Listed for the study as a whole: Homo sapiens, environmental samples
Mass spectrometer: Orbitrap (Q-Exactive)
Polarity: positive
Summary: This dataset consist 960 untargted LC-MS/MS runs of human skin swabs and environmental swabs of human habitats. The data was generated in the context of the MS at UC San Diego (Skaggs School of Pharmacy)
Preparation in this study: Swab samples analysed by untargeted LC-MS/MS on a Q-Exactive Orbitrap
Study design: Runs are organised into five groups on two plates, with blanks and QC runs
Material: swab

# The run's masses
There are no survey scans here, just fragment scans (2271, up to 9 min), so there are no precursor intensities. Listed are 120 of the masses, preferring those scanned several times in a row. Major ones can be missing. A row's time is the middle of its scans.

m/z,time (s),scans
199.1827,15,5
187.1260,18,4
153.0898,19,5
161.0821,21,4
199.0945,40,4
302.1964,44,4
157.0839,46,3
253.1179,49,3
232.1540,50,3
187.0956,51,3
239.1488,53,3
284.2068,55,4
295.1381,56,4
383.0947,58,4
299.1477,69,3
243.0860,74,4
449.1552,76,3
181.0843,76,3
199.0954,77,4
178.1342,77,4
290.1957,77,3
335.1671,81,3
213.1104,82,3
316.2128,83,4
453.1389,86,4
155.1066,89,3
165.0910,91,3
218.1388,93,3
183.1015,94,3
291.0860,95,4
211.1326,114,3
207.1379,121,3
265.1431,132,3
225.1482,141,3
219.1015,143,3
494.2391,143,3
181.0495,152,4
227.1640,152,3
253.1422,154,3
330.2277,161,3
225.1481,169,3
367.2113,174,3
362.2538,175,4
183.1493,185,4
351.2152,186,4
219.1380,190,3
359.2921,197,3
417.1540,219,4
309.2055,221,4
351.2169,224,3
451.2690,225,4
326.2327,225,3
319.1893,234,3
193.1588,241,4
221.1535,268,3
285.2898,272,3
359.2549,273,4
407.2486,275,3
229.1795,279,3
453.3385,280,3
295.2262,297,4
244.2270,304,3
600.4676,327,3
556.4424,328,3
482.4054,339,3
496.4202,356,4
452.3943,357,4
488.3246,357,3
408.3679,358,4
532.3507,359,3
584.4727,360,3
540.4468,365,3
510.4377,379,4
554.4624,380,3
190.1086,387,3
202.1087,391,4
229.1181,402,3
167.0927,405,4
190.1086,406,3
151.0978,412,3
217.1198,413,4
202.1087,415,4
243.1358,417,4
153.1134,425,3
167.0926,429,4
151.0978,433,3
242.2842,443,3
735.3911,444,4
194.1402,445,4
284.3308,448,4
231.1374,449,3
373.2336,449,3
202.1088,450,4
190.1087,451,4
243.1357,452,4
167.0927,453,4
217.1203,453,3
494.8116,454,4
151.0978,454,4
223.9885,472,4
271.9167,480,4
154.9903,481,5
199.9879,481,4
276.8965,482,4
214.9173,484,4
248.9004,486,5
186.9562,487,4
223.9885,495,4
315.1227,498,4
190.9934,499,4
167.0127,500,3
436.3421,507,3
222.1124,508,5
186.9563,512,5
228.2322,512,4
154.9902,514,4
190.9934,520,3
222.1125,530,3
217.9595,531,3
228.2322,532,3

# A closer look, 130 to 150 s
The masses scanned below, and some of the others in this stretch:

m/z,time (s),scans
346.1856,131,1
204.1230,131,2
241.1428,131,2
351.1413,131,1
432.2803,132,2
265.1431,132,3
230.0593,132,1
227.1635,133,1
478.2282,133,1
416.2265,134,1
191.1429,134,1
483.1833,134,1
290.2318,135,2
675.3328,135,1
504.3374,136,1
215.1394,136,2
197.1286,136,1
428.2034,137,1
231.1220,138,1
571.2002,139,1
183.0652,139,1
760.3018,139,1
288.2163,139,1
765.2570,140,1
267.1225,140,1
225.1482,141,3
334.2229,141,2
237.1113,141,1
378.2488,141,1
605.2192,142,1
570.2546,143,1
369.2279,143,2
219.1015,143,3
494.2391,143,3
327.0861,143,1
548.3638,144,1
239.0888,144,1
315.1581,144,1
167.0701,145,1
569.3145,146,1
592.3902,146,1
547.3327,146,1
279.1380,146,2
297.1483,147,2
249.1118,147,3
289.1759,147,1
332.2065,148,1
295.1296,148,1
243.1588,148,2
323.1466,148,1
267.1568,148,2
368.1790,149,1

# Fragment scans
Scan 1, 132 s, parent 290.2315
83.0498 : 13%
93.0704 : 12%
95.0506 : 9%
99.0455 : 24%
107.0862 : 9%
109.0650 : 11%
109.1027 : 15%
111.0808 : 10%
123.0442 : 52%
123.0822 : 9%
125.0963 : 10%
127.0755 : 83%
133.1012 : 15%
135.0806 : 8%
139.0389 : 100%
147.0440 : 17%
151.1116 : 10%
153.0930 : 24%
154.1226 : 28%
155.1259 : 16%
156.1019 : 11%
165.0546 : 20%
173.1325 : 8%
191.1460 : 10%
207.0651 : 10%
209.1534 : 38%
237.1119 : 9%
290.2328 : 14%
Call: Ion formula probably C15H32NO4+. This scan alone may not settle the call.
Annotated peaks: m/z 83.0498 C5H7O+ | m/z 93.0704 C7H9+ | m/z 107.0862 C8H11+ | m/z 109.0650 C7H9O+ | m/z 111.0808 C7H11O+ | m/z 123.0442 C7H7O2+ | m/z 125.0963 C8H13O+ | m/z 127.0755 C7H11O2+ | m/z 133.1012 C10H13+ | m/z 135.0806 C9H11O+ | m/z 151.1116 C10H15O+ | m/z 154.1226 C9H16NO+ | m/z 156.1019 C8H14NO2+ | m/z 173.1325 C13H17+ | m/z 209.1534 C13H21O2+ | m/z 290.2328 precursor

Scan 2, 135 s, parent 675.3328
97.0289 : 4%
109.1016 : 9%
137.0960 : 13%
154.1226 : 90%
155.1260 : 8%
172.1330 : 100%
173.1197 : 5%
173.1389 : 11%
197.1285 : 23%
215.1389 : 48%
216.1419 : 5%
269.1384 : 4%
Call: Small ions: 154.1226 C9H16NO+, 137.0960 C9H13O+, 109.1016 C8H13+. No formula scored well. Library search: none.

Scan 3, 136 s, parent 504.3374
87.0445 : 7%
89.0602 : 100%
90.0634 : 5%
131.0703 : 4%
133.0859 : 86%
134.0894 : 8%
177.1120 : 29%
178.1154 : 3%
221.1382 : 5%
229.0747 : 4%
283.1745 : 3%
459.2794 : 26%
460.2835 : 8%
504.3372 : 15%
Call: [M+NH4]+ of C22H46O11; best candidate, uncertain: CCOCCOCCOCCOCCOCCOCCOCCOCCOCCOCCO.
Possible structures for C22H46O11 [M+NH4]+ (probability): CCOCCOCCOCCOCCOCCOCCOCCOCCOCCOCCO: 0.63 | OCCOCCOCCOCCOCCCCOCCOCCOCCOCCOCCO: 0.03 | other: 0.34
Annotated peaks: m/z 87.0445 C4H7O2+ | m/z 89.0602 C4H9O2+ | m/z 133.0859 C6H13O3+ | m/z 177.1120 C8H17O4+ | m/z 221.1382 C10H21O5+ | m/z 459.2794 C20H43O11+ | m/z 504.3372 precursor

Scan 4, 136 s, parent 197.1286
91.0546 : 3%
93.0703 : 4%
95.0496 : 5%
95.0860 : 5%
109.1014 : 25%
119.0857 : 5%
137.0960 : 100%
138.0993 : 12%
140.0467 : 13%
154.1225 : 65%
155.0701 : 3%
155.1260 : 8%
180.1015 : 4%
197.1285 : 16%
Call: Ion C10H17N2O2+, likely [M+H]+ of C10H16N2O2; structure open.
Annotated peaks: m/z 95.0496 C6H7O+ | m/z 95.0860 C7H11+ | m/z 109.1014 C8H13+ | m/z 119.0857 C9H11+ | m/z 137.0960 C9H13O+ | m/z 154.1225 C9H16NO+ | m/z 197.1285 precursor

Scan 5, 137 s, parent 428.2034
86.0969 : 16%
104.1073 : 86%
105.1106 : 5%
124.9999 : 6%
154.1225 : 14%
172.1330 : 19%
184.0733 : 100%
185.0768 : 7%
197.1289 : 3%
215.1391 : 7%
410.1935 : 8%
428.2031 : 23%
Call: Probably LPC 9:1;O2, C17H34NO9P, as [M+H]+.
Annotated peaks: m/z 86.0969 C5H12N+ | m/z 104.1073 C5H14NO+ | m/z 124.9999 C2H6O4P+ | m/z 154.1225 C9H16NO+ | m/z 172.1330 C9H18NO2+ | m/z 184.0733 C5H15NO4P+ | m/z 410.1935 C17H33NO8P+ | m/z 428.2031 precursor

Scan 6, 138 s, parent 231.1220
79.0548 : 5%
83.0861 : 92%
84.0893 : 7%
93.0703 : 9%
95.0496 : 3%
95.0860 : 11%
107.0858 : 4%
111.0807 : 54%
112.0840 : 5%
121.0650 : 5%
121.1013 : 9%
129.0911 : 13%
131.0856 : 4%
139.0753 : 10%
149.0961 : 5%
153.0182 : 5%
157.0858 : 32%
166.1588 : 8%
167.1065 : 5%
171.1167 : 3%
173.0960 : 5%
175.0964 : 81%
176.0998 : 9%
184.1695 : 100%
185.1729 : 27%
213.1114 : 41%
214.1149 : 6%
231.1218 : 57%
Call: Ion C11H19O5+, likely [M+H]+ of C11H18O5; structure open.
Possible structures for C11H18O5 [M+H]+ (probability): 8-(oxiran-2-ylmethoxy)-8-oxooctanoic acid, O=C(O)CCCCCCC(=O)OCC1CO1: 0.23 | other: 0.77
Annotated peaks: m/z 79.0548 C6H7+ | m/z 83.0861 C6H11+ | m/z 93.0703 C7H9+ | m/z 95.0860 C7H11+ | m/z 111.0807 C7H11O+ | m/z 121.0650 C8H9O+ | m/z 121.1013 C9H13+ | m/z 129.0911 C7H13O2+ | m/z 139.0753 C8H11O2+ | m/z 149.0961 C10H13O+ | m/z 157.0858 C8H13O3+ | m/z 167.1065 C10H15O2+ | m/z 175.0964 C8H15O4+ | m/z 213.1114 C11H17O4+ | m/z 231.1218 precursor

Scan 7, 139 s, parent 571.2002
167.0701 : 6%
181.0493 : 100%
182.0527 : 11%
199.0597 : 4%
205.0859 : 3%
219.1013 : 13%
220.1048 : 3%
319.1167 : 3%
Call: Ion C26H35O14+, likely [M+H]+ of C26H34O14; structure open.
Annotated peaks: m/z 167.0701 C9H11O3+ | m/z 181.0493 C9H9O4+ | m/z 219.1013 C13H15O3+

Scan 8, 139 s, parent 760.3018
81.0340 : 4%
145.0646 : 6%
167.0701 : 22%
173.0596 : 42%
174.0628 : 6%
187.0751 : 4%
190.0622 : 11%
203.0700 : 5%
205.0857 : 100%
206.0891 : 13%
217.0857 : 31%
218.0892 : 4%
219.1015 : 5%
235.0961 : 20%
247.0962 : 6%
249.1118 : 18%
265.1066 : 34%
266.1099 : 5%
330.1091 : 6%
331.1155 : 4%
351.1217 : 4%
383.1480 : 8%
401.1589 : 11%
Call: Eleutheroside E, C34H46O18, [M+NH4]+, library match (level 2). SMILES COc1cc(C2OCC3C(c4cc(OC)c(OC5OC(CO)C(O)C(O)C5O)c(OC)c4)OCC23)cc(OC)c1OC1OC(CO)C(O)C(O)C1O Isomers are not excluded.
Annotated peaks: m/z 81.0340 C5H5O+ | m/z 145.0646 C10H9O+ | m/z 167.0701 C9H11O3+ | m/z 173.0596 C11H9O2+ | m/z 187.0751 C12H11O2+ | m/z 190.0622 C11H10O3+• | m/z 203.0700 C12H11O3+ | m/z 205.0857 C12H13O3+ | m/z 217.0857 C13H13O3+ | m/z 219.1015 C13H15O3+ | m/z 235.0961 C13H15O4+ | m/z 247.0962 C14H15O4+ | m/z 265.1066 C14H17O5+ | m/z 351.1217 C21H19O5+ | m/z 383.1480 C22H23O6+ | m/z 401.1589 C22H25O7+

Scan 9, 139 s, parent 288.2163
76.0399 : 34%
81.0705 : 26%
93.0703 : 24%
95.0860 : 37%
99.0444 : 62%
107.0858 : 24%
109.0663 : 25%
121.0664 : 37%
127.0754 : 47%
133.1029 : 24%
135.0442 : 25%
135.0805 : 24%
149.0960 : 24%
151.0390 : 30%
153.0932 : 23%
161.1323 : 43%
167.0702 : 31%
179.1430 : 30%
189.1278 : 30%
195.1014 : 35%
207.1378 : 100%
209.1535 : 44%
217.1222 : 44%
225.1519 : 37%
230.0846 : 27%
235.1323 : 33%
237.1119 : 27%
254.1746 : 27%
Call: The ion is C15H30NO4+. This scan alone may not settle the call.
Annotated peaks: m/z 76.0399 C2H6NO2+ | m/z 81.0705 C6H9+ | m/z 93.0703 C7H9+ | m/z 95.0860 C7H11+ | m/z 99.0444 C5H7O2+ | m/z 107.0858 C8H11+ | m/z 127.0754 C7H11O2+ | m/z 135.0442 C8H7O2+ | m/z 135.0805 C9H11O+ | m/z 149.0960 C10H13O+ | m/z 161.1323 C12H17+ | m/z 179.1430 C12H19O+ | m/z 189.1278 C13H17O+ | m/z 207.1378 C13H19O2+ | m/z 209.1535 C13H21O2+ | m/z 254.1746 C14H24NO3+

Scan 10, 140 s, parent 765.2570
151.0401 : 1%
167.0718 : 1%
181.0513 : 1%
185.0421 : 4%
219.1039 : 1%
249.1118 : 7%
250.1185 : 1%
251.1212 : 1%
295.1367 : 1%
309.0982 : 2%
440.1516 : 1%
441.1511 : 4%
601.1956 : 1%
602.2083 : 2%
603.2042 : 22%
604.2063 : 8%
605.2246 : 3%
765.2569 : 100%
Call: Comes out with scan 8, and the two masses fit one molecule, C34H46O18, as [M+NH4]+ there and [M+Na]+ here. [M+Na]+ of C34H46O18; probably Eleutheroside E, COc1cc(C2OCC3C(c4cc(OC)c(OC5OC(CO)C(O)C(O)C5O)c(OC)c4)OCC23)cc(OC)c1OC1OC(CO)C(O)C(O)C1O or a near isomer. Likely class: Lignan glycosides.
Annotated peaks: m/z 185.0421 C6H10NaO5+ | m/z 249.1118 C14H17O4+ | m/z 309.0982 C15H17O7+ | m/z 441.1511 C22H26NaO8+ | m/z 602.2083 C23H38O18+• | m/z 603.2042 C28H36NaO13+ | m/z 765.2569 precursor

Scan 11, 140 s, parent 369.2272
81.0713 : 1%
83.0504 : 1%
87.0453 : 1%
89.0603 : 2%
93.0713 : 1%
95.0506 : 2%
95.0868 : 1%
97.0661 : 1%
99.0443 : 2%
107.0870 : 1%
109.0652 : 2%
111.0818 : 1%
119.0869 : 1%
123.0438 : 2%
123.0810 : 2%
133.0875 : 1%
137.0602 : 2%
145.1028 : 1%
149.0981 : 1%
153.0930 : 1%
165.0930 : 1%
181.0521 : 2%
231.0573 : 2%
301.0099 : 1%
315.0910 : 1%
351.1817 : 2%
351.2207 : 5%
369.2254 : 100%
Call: Ion C20H33O6+, likely [M+H]+ of C20H32O6; structure open.

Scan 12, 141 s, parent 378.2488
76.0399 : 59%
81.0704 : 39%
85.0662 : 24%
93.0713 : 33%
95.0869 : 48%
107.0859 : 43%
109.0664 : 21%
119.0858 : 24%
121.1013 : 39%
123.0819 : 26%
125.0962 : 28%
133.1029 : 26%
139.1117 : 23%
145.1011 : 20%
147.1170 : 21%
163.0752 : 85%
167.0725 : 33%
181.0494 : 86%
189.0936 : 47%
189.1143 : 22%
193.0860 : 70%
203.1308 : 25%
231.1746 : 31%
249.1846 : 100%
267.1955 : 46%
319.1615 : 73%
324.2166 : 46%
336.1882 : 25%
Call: Ion C18H36NO7+, likely [M+H]+ of C18H35NO7; structure open. This scan alone may not settle the call.
Annotated peaks: m/z 76.0399 C2H6NO2+ | m/z 81.0704 C6H9+ | m/z 107.0859 C8H11+ | m/z 119.0858 C9H11+ | m/z 121.1013 C9H13+ | m/z 125.0962 C8H13O+ | m/z 139.1117 C9H15O+ | m/z 145.1011 C11H13+ | m/z 147.1170 C11H15+ | m/z 163.0752 C10H11O2+ | m/z 167.0725 C12H9N+• | m/z 181.0494 C9H9O4+ | m/z 189.1143 C12H15NO+• | m/z 193.0860 C11H13O3+ | m/z 203.1308 C13H17NO+• | m/z 231.1746 C16H23O+ | m/z 249.1846 C16H25O2+ | m/z 267.1955 C16H27O3+ | m/z 324.2166 C18H30NO4+

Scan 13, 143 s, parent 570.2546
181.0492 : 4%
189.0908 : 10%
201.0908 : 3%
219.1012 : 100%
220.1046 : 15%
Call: Tentatively 5'-Methoxyisolariciresinol 3alpha-O-beta-glucopyranoside, COc1cc2c(cc1O)C(c1cc(OC)c(O)c(OC)c1)C(COC1OC(CO)C(O)C(O)C1O)C(CO)C2 or a related isomer (C27H36O12, [M+NH4]+).
Possible structures for C27H36O12 [M+NH4]+ (probability): 5'-Methoxyisolariciresinol 3alpha-O-beta-glucopyranoside, COc1cc2c(cc1O)C(c1cc(OC)c(O)c(OC)c1)C(COC1OC(CO)C(O)C(O)C1O)C(CO)C2: 0.18 | Lyoniside, COc1cc(C2c3c(cc(OC)c(O)c3OC)CC(CO)C2COC2OCC(O)C(O)C2O)cc(OC)c1O: 0.13 | other: 0.69
Annotated peaks: m/z 189.0908 C12H13O2+ | m/z 219.1012 C13H15O3+

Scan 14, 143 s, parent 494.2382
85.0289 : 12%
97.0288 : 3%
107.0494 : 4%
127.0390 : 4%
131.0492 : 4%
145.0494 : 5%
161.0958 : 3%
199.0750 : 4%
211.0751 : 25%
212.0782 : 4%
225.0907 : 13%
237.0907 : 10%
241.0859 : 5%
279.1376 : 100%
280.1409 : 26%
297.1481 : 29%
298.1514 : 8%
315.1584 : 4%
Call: Ion C25H36NO9+, likely [M+NH4]+ of C25H32O9; structure open.

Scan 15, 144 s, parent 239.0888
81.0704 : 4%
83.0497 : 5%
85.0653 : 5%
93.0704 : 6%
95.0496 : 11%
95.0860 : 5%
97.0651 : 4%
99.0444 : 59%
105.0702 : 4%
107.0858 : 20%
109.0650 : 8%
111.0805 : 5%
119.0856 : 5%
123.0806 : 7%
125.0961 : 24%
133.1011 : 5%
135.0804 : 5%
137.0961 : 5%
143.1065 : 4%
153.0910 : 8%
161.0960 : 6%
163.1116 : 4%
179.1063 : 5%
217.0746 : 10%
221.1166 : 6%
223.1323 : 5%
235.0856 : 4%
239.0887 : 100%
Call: Ion C10H16NaO5+, likely [M+Na]+ of C10H16O5; structure open.
Annotated peaks: m/z 81.0704 C6H9+ | m/z 83.0497 C5H7O+ | m/z 85.0653 C5H9O+ | m/z 93.0704 C7H9+ | m/z 95.0496 C6H7O+ | m/z 95.0860 C7H11+ | m/z 97.0651 C6H9O+ | m/z 99.0444 C5H7O2+ | m/z 105.0702 C8H9+ | m/z 107.0858 C8H11+ | m/z 109.0650 C7H9O+ | m/z 111.0805 C7H11O+ | m/z 119.0856 C9H11+ | m/z 123.0806 C8H11O+ | m/z 125.0961 C8H13O+ | m/z 135.0804 C9H11O+ | m/z 137.0961 C9H13O+ | m/z 143.1065 C8H15O2+ | m/z 153.0910 C9H13O2+ | m/z 239.0887 precursor

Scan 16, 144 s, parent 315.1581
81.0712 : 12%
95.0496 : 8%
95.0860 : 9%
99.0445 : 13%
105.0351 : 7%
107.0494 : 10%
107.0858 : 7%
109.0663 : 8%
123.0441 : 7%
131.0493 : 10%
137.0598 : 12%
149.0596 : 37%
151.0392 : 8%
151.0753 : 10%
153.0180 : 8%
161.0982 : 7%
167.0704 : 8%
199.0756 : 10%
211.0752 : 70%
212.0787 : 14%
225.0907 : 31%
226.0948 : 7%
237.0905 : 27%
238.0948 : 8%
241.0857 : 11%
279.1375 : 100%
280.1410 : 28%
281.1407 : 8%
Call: Tentatively Oc1ccc2cc1Oc1ccc(cc1)CCC(O)CC(O)CC2 or a related isomer (C19H22O4, [M+H]+).
Possible structures for C19H22O4 [M+H]+ (probability): Oc1ccc2cc1Oc1ccc(cc1)CCC(O)CC(O)CC2: 0.27 | Oc1ccc2cc1Oc1ccc(cc1)CCCCC(O)C(O)C2 (in silico): 0.04 | Oc1ccc2cc1Oc1ccc(cc1)C(O)CCCC(O)CC2: 0.04 | Oc1ccc2cc1Oc1ccc(cc1)C(O)CC(O)CCCC2: 0.03 | other: 0.62
Annotated peaks: m/z 95.0496 C6H7O+ | m/z 95.0860 C7H11+ | m/z 99.0445 C5H7O2+ | m/z 107.0494 C7H7O+ | m/z 107.0858 C8H11+ | m/z 123.0441 C7H7O2+ | m/z 131.0493 C9H7O+ | m/z 137.0598 C8H9O2+ | m/z 149.0596 C9H9O2+ | m/z 151.0392 C8H7O3+ | m/z 151.0753 C9H11O2+ | m/z 153.0180 C7H5O4+ | m/z 167.0704 C9H11O3+ | m/z 199.0756 C13H11O2+ | m/z 211.0752 C14H11O2+ | m/z 225.0907 C15H13O2+ | m/z 237.0905 C16H13O2+ | m/z 241.0857 C15H13O3+ | m/z 279.1375 C19H19O2+

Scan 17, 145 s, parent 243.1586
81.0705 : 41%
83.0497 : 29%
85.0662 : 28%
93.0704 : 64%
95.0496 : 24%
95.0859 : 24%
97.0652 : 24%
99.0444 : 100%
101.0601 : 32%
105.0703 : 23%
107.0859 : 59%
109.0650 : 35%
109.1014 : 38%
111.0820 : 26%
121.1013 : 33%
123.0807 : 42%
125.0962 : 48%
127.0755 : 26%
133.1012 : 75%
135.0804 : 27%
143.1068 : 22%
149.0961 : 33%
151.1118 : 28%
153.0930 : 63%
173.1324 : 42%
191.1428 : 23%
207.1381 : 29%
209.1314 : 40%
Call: Ion C13H23O4+, likely [M+H]+ of C13H22O4; structure open.
Annotated peaks: m/z 81.0705 C6H9+ | m/z 83.0497 C5H7O+ | m/z 93.0704 C7H9+ | m/z 95.0496 C6H7O+ | m/z 95.0859 C7H11+ | m/z 97.0652 C6H9O+ | m/z 99.0444 C5H7O2+ | m/z 101.0601 C5H9O2+ | m/z 105.0703 C8H9+ | m/z 107.0859 C8H11+ | m/z 109.0650 C7H9O+ | m/z 109.1014 C8H13+ | m/z 121.1013 C9H13+ | m/z 123.0807 C8H11O+ | m/z 125.0962 C8H13O+ | m/z 127.0755 C7H11O2+ | m/z 133.1012 C10H13+ | m/z 143.1068 C8H15O2+ | m/z 149.0961 C10H13O+ | m/z 151.1118 C10H15O+ | m/z 207.1381 C13H19O2+

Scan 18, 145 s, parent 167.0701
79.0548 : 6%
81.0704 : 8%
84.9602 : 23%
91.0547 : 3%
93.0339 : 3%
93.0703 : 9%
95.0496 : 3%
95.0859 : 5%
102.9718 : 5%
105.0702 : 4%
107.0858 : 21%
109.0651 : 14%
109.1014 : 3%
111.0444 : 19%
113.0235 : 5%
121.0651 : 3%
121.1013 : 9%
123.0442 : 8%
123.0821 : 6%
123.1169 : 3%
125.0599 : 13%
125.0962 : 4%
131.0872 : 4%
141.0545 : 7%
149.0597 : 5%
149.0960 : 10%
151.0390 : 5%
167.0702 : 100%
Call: The ion is C9H11O3+.
Possible structures for C9H12O4 [M+H-H2O]+ (probability): 3,4,5-Trimethoxyphenol, COc1cc(O)cc(OC)c1OC: 0.06 | COc1cc(CO)cc(OC)c1O: 0.05 | other: 0.89
Annotated peaks: m/z 79.0548 C6H7+ | m/z 81.0704 C6H9+ | m/z 91.0547 C7H7+ | m/z 93.0339 C6H5O+ | m/z 93.0703 C7H9+ | m/z 95.0496 C6H7O+ | m/z 95.0859 C7H11+ | m/z 105.0702 C8H9+ | m/z 109.0651 C7H9O+ | m/z 111.0444 C6H7O2+ | m/z 113.0235 C5H5O3+ | m/z 121.0651 C8H9O+ | m/z 123.0442 C7H7O2+ | m/z 125.0599 C7H9O2+ | m/z 141.0545 C7H9O3+ | m/z 149.0597 C9H9O2+ | m/z 151.0390 C8H7O3+ | m/z 167.0702 precursor

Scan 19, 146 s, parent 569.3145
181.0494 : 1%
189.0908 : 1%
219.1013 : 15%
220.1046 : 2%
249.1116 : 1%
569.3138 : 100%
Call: Likely dodecaethylene glycol, OCCOCCOCCOCCOCCOCCOCCOCCOCCOCCOCCOCCO (C24H50O13, [M+Na]+). Another ion of the same compound would help confirm this.
Annotated peaks: m/z 189.0908 C12H13O2+ | m/z 219.1013 C13H15O3+ | m/z 249.1116 C14H17O4+ | m/z 569.3138 precursor

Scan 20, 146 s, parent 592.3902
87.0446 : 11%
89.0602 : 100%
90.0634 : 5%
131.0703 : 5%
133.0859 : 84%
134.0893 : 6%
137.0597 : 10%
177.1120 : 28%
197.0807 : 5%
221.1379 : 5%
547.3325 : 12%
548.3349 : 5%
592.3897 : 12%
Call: Ion C26H58NO13+, likely [M+NH4]+ of C26H54O13; structure open.
Possible structures for C26H54O13 [M+NH4]+ (probability): CCOCCOCCOCCOCCOCCOCCOCCOCCOCCOCCOCCOCCO: 0.43 | OCCOCCOCCOCCOCCOCCCCOCCOCCOCCOCCOCCOCCO: 0.05 | other: 0.52
Annotated peaks: m/z 87.0446 C4H7O2+ | m/z 89.0602 C4H9O2+ | m/z 131.0703 C6H11O3+ | m/z 133.0859 C6H13O3+ | m/z 137.0597 C8H9O2+ | m/z 177.1120 C8H17O4+ | m/z 197.0807 C10H13O4+ | m/z 221.1379 C10H21O5+ | m/z 547.3325 C24H51O13+ | m/z 592.3897 precursor

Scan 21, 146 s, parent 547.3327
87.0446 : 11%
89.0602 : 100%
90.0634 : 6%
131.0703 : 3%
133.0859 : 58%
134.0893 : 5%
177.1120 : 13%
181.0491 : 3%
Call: Appears at about the same time as scan 19, and together they fit one molecule, C24H50O13, as [M+Na]+ there and [M+H]+ here. Likely dodecaethylene glycol, OCCOCCOCCOCCOCCOCCOCCOCCOCCOCCOCCOCCO (C24H50O13, [M+H]+).
Possible structures for C24H50O13 [M+H]+ (probability): dodecaethylene glycol, OCCOCCOCCOCCOCCOCCOCCOCCOCCOCCOCCOCCO: 0.84 | other: 0.16
Annotated peaks: m/z 87.0446 C4H7O2+ | m/z 89.0602 C4H9O2+ from *CCOCCO | m/z 133.0859 C6H13O3+ from *CCOCCOCCO | m/z 177.1120 C8H17O4+ from *CCOCCOCCOCCO

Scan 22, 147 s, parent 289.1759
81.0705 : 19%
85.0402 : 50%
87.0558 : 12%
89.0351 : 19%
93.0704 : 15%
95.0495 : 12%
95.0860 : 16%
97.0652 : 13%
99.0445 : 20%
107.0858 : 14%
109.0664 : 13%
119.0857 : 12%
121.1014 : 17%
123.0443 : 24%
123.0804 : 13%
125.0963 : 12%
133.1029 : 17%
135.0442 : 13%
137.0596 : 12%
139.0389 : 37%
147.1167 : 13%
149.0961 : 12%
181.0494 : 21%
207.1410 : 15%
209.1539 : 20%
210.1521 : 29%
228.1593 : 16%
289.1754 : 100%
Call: Ion C13H25N2O5+, likely [M+H]+ of C13H24N2O5; structure open. Likely class: Carboxylic acids and derivatives. This scan alone may not settle the call.
Possible structures for C13H24N2O5 [M+H]+ (probability): 5-amino-2-(3-hydroxyoctanoylamino)-5-oxopentanoic acid, CCCCCC(O)CC(=O)NC(CCC(N)=O)C(=O)O (in silico): 0.11 | other: 0.89
Annotated peaks: m/z 81.0705 C6H9+ | m/z 85.0402 C3H5N2O+ | m/z 87.0558 C3H7N2O+ | m/z 89.0351 C2H5N2O2+ | m/z 93.0704 C7H9+ | m/z 95.0495 C6H7O+ | m/z 95.0860 C7H11+ | m/z 97.0652 C6H9O+ | m/z 99.0445 C5H7O2+ | m/z 107.0858 C8H11+ | m/z 119.0857 C9H11+ | m/z 121.1014 C9H13+ | m/z 123.0443 C7H7O2+ | m/z 123.0804 C8H11O+ | m/z 125.0963 C8H13O+ | m/z 135.0442 C8H7O2+ | m/z 137.0596 C8H9O2+ | m/z 139.0389 C7H7O3+ | m/z 147.1167 C11H15+ | m/z 149.0961 C10H13O+ | m/z 228.1593 C12H22NO3+ | m/z 289.1754 precursor

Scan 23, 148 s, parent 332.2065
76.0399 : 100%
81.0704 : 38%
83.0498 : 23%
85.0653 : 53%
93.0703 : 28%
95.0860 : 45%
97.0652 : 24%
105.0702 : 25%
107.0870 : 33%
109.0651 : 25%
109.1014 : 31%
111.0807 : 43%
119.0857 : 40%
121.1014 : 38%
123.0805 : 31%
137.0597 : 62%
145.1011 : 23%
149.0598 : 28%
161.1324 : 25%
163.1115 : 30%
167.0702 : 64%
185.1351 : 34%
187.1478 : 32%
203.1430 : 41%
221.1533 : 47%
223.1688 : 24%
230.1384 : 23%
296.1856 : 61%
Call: Ion formula probably C16H30NO6+.
Annotated peaks: m/z 76.0399 C2H6NO2+ | m/z 81.0704 C6H9+ | m/z 83.0498 C5H7O+ | m/z 85.0653 C5H9O+ | m/z 93.0703 C7H9+ | m/z 95.0860 C7H11+ | m/z 97.0652 C6H9O+ | m/z 105.0702 C8H9+ | m/z 109.0651 C7H9O+ | m/z 109.1014 C8H13+ | m/z 111.0807 C7H11O+ | m/z 119.0857 C9H11+ | m/z 121.1014 C9H13+ | m/z 123.0805 C8H11O+ | m/z 137.0597 C8H9O2+ | m/z 145.1011 C11H13+ | m/z 149.0598 C9H9O2+ | m/z 161.1324 C12H17+ | m/z 163.1115 C11H15O+ | m/z 167.0702 C9H11O3+ | m/z 187.1478 C14H19+ | m/z 203.1430 C14H19O+ | m/z 221.1533 C14H21O2+ | m/z 223.1688 C14H23O2+ | m/z 230.1384 C11H20NO4+ | m/z 296.1856 C16H26NO4+

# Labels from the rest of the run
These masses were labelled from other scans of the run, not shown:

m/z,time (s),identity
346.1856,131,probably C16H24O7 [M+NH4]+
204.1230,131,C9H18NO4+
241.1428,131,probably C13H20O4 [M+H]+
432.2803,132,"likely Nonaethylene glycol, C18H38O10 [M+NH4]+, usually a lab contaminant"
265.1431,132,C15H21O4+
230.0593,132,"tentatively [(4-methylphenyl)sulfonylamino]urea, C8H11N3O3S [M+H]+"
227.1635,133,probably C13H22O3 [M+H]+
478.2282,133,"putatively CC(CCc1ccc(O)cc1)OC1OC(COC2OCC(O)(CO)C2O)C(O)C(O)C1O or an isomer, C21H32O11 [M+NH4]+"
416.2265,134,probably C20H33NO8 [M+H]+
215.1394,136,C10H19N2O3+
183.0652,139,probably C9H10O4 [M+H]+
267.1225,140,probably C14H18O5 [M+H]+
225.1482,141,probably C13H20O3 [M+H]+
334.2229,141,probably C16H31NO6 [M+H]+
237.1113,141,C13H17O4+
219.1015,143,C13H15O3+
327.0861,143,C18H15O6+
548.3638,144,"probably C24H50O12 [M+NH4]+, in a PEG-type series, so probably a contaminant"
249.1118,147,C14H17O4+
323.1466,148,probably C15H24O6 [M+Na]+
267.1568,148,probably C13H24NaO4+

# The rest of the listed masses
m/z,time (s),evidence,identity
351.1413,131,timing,probably [M+Na]+ of the molecule that gives 346.1856 (C16H24O7)
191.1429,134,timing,probably [M+H-2H2O]+ of the molecule that gives 227.1635 (C13H22O3)
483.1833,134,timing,probably [M+Na]+ of the molecule that gives 478.2282 (C21H32O11)
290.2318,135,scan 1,tentatively C15H32NO4+
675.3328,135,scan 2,unknown
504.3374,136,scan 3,"tentatively CCOCCOCCOCCOCCOCCOCCOCCOCCOCCOCCO, C22H46O11 [M+NH4]+, usually a lab contaminant"
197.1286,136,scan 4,probably C10H16N2O2 [M+H]+
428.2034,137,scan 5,"likely LPC 9:1;O2, C17H34NO9P [M+H]+"
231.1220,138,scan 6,probably C11H18O5 [M+H]+
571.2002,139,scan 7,probably C26H34O14 [M+H]+
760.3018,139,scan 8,"putatively Eleutheroside E or an isomer, C34H46O18 [M+NH4]+"
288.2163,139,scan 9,probably C15H30NO4+
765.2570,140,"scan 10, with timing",probably [M+Na]+ of the molecule that gives 760.3018 (putatively Eleutheroside E or an isomer)
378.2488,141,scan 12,probably C18H35NO7 [M+H]+
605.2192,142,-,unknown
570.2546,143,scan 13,"tentatively 5'-Methoxyisolariciresinol 3alpha-O-beta-glucopyranoside or an isomer, C27H36O12 [M+NH4]+"
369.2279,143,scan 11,probably C20H32O6 [M+H]+
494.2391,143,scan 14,probably C25H32O9 [M+NH4]+
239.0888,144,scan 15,probably C10H16O5 [M+Na]+
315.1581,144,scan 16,"tentatively Oc1ccc2cc1Oc1ccc(cc1)CCC(O)CC(O)CC2 or an isomer, C19H22O4 [M+H]+"
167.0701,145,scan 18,C9H11O3+
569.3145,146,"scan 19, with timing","probably [M+Na]+ of the molecule that gives 547.3327 (likely dodecaethylene glycol), usually a lab contaminant"
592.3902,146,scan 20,"probably C26H54O13 [M+NH4]+, in a PEG-type series, so probably a contaminant"
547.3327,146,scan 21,"likely dodecaethylene glycol, C24H50O13 [M+H]+, usually a lab contaminant"
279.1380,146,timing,probably [M+H-2H2O]+ of the molecule that gives 315.1581 (tentatively Oc1ccc2cc1Oc1ccc(cc1)CCC(O)CC(O)CC2 or an isomer)
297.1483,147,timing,probably [M+H-H2O]+ of the molecule that gives 315.1581 (tentatively Oc1ccc2cc1Oc1ccc(cc1)CCC(O)CC(O)CC2 or an isomer)
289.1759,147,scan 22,probably C13H24N2O5 [M+H]+
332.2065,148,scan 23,tentatively C16H30NO6+
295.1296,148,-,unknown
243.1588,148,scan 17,probably C13H22O4 [M+H]+
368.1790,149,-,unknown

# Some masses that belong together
- At 131 s, 2 masses probably come from one molecule, C16H24O7: 346.1856 [M+NH4]+ and 351.1413 [M+Na]+.
- At 133 s, 2 masses probably come from one molecule, C13H22O3: 227.1635 [M+H]+ and 191.1429 [M+H-2H2O]+.
- At 133 s, 2 masses probably come from one molecule, putatively CC(CCc1ccc(O)cc1)OC1OC(COC2OCC(O)(CO)C2O)C(O)C(O)C1O or an isomer (C21H32O11): 478.2282 [M+NH4]+ and 483.1833 [M+Na]+.
- At 139 s, 2 masses probably come from one molecule, putatively Eleutheroside E or an isomer (C34H46O18): 760.3018 [M+NH4]+ and 765.2570 [M+Na]+.
- At 144 s, 3 masses probably come from one molecule, tentatively Oc1ccc2cc1Oc1ccc(cc1)CCC(O)CC(O)CC2 or an isomer (C19H22O4): 315.1581 [M+H]+, 297.1483 [M+H-H2O]+ and 279.1380 [M+H-2H2O]+.
- At 146 s, 2 masses probably come from one molecule, likely dodecaethylene glycol (C24H50O13), usually a lab contaminant: 547.3327 [M+H]+ and 569.3145 [M+Na]+.